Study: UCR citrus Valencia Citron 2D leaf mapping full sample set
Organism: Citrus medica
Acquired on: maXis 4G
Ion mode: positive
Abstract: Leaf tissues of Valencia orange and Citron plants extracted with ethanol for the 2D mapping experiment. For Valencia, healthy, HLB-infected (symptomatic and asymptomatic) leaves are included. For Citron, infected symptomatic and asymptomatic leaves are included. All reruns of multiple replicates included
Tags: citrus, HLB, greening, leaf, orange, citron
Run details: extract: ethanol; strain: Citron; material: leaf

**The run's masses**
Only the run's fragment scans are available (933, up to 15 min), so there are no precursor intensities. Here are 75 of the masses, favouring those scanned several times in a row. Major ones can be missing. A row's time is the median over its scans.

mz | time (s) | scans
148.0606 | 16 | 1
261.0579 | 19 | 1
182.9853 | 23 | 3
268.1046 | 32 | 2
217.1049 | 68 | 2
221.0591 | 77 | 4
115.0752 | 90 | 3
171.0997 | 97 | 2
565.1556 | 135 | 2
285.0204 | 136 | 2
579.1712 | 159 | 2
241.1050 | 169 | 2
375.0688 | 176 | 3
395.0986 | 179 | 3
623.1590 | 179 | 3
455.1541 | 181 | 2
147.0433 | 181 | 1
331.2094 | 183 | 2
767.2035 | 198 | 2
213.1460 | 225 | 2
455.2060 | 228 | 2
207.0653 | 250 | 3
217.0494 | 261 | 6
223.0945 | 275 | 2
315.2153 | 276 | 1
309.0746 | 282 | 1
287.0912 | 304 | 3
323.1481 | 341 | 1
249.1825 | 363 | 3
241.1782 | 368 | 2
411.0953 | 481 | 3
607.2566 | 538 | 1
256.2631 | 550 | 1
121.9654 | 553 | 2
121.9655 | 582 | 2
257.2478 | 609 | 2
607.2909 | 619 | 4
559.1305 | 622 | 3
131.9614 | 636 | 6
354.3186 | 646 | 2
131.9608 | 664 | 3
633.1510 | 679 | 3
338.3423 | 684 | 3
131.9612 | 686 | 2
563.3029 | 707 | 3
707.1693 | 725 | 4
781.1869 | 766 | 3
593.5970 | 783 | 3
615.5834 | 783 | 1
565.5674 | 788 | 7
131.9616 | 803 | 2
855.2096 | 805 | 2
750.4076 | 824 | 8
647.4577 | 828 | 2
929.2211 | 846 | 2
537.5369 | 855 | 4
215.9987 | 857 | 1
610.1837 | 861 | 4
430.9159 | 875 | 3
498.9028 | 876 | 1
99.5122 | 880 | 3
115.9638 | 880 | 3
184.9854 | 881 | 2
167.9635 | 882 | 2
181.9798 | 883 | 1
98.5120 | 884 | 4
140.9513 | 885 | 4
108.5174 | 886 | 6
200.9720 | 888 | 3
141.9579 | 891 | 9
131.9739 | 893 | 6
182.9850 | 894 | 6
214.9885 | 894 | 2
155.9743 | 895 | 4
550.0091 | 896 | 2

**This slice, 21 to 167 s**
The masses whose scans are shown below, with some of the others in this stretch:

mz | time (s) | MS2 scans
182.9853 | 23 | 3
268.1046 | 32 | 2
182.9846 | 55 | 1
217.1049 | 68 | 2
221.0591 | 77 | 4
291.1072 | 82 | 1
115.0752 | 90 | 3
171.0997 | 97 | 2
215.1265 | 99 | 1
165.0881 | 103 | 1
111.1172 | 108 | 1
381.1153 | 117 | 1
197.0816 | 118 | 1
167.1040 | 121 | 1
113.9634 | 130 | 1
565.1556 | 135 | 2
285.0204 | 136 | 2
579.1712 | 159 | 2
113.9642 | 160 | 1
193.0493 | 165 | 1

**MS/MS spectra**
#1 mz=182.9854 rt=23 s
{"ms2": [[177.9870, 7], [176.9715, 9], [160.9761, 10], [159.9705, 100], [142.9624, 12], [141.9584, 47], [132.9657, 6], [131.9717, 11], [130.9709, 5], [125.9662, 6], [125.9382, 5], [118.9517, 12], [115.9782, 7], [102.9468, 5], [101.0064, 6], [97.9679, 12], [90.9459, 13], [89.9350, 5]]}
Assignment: Likely inorganic or metal-containing ion.

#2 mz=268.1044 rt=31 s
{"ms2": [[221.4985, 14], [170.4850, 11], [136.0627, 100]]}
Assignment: [M+H]+ of C10H13N5O4; probably Adenosine, Nc1ncnc2c1ncn2C1OC(CO)C(O)C1O or a near isomer. This scan alone may not settle the call.
Possible structures for C10H13N5O4 [M+H]+ (probability): 0.44 Adenosine, Nc1ncnc2c1ncn2C1OC(CO)C(O)C1O; 0.56 not listed

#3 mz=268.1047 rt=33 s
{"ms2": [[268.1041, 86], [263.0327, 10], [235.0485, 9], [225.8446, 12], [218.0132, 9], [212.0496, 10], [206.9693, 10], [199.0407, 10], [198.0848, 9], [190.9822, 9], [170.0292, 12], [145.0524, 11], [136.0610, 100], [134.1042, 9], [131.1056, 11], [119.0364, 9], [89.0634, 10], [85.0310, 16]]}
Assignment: [M+H]+ of C10H13N5O4; a weak lead is Adenosine, Nc1ncnc2c1ncn2C1OC(CO)C(O)C1O or something close to it.
Peak formulas, by exact mass: 136.0610 C5H6N5+; 268.1041 C10H14N5O4+ precursor
Possible structures for C10H13N5O4 [M+H]+ (probability): 0.10 Adenosine, Nc1ncnc2c1ncn2C1OC(CO)C(O)C1O; 0.04 2-(6-aminopurin-9-yl)-5-(hydroxymethyl)oxolane-2,3-diol, Nc1ncnc2c1ncn2C1(O)OC(CO)CC1O; 0.04 2-(hydroxymethyl)-5-(2-imino-1H-purin-9-yl)oxolane-3,4-diol, N=c1nc2c(c[nH]1)ncn2C1OC(CO)C(O)C1O; 0.82 not listed

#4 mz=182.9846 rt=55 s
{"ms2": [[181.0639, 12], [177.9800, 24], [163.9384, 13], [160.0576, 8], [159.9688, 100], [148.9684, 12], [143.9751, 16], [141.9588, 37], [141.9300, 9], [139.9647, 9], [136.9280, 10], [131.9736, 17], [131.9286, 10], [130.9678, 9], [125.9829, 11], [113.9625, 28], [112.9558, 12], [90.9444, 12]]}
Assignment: Likely inorganic or metal-containing ion. This scan alone may not settle the call.

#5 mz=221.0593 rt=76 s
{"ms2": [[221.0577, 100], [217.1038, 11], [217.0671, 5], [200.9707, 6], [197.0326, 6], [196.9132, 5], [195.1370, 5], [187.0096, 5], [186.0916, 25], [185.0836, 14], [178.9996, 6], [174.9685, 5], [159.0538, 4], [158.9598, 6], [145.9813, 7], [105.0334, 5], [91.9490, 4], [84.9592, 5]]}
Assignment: Ion formula C10H10ClN4+; adduct and structure open. This scan alone may not settle the call.

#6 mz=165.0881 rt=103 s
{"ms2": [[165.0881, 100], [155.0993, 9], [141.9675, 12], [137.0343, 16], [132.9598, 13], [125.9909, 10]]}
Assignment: Ion formula probably C8H14NaO2+. This ion alone may not settle the call.

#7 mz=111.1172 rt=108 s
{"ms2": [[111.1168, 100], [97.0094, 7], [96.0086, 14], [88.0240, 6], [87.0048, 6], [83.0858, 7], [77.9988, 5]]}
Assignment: Ion formula probably C8H15+.

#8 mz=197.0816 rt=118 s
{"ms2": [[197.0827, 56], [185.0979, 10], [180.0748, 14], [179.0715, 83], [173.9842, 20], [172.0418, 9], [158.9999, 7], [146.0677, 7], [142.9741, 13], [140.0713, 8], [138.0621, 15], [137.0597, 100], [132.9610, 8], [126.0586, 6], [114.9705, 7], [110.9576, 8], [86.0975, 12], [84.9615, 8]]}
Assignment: Losses from the precursor: H2O to 179.0715, C2H4O2 to 137.0597.

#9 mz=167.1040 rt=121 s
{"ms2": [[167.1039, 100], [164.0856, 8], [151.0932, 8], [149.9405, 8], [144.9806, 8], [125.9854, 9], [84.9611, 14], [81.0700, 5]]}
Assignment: Ion formula probably C8H16NaO2+. This scan alone may not settle the call.

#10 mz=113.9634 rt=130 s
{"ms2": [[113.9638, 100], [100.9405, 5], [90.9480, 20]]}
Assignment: Reads as iron adduct ion (FeC2H4NO+). This scan alone may not settle the call.

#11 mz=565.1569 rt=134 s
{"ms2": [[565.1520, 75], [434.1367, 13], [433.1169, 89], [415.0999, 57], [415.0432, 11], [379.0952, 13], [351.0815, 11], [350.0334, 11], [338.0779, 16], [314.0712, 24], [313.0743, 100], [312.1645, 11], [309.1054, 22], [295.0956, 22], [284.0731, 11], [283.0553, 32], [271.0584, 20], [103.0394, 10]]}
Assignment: Likely formula C26H28O14 ([M+H]+, ion C26H29O14+).
Peak formulas, by exact mass: 103.0394 C4H7O3+; 271.0584 C15H11O5+; 295.0956 C18H15O4+; 313.0743 C10H17O11+; 415.0999 C21H19O9+; 565.1520 C26H29O14+ precursor

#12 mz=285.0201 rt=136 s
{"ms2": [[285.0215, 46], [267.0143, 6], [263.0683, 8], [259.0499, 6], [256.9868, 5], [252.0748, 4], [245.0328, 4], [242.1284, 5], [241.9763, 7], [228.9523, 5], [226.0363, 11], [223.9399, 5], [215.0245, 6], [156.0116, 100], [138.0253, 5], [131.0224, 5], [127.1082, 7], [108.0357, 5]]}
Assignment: [M+H]+ of C10H9ClN4O2S; best candidate, uncertain: Sulfachloropyridazine, Nc1ccc(S(=O)(=O)Nc2ccc(Cl)nn2)cc1.
Peak formulas, by exact mass: 156.0116 C6H6NO2S+; 226.0363 C9H9ClN3O2+ (CHNS lost); 241.9763 C8H5ClN3O2S+ (C2H5N lost); 256.9868 C8H6ClN4O2S+ (C2H4 lost)
Possible structures for C10H9ClN4O2S [M+H]+ (probability): 0.56 Sulfachloropyridazine, Nc1ccc(S(=O)(=O)Nc2ccc(Cl)nn2)cc1; 0.18 Sulfaclozine, Nc1ccc(S(=O)(=O)Nc2cncc(Cl)n2)cc1; 0.26 not listed

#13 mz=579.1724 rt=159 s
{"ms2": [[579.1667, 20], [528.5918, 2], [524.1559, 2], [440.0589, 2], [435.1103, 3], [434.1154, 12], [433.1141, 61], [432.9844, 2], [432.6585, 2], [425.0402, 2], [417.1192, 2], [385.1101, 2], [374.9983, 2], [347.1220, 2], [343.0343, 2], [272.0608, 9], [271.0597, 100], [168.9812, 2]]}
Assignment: [M+H]+ of C27H30O14; a weak lead is Isorhoifolin, CC1OC(OCC2OC(Oc3cc(O)c4c(=O)cc(-c5ccc(O)cc5)oc4c3)C(O)C(O)C2O)C(O)C(O)C1O or something close to it.
Peak formulas, by exact mass: 271.0597 C15H11O5+; 433.1141 C21H21O10+; 579.1667 C27H31O14+ precursor

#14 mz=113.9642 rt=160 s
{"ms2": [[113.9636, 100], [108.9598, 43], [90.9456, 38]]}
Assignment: Reads as iron adduct ion (FeC2H4NO+). This scan alone may not settle the call.

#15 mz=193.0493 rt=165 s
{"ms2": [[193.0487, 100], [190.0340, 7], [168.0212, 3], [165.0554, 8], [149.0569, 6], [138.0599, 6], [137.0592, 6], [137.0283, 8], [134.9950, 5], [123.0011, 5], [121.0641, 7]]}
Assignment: Likely formula C10H8O4 ([M+H]+, ion C10H9O4+).

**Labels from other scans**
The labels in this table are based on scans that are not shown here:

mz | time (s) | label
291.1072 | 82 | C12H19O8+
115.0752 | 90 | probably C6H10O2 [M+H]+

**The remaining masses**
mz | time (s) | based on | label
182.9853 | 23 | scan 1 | probably an inorganic or metal-containing ion
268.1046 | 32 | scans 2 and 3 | likely Adenosine or an isomer, C10H13N5O4 [M+H]+
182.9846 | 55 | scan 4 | probably an inorganic or metal-containing ion
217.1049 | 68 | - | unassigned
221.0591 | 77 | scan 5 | probably C10H10ClN4+
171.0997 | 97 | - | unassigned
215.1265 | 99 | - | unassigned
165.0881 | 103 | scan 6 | tentatively C8H14NaO2+
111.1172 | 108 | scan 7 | tentatively C8H15+
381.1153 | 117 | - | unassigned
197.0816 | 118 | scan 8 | unassigned
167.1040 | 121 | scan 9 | tentatively C8H16NaO2+
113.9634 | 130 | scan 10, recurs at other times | probably an iron adduct ion (perhaps background, or a peak's tail)
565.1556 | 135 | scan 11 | probably C26H28O14 [M+H]+
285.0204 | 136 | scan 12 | tentatively Sulfachloropyridazine, C10H9ClN4O2S [M+H]+, often an added standard
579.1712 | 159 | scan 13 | tentatively Isorhoifolin or an isomer, C27H30O14 [M+H]+
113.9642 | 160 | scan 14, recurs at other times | probably an iron adduct ion (perhaps background, or a peak's tail)
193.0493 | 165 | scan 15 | probably C10H8O4 [M+H]+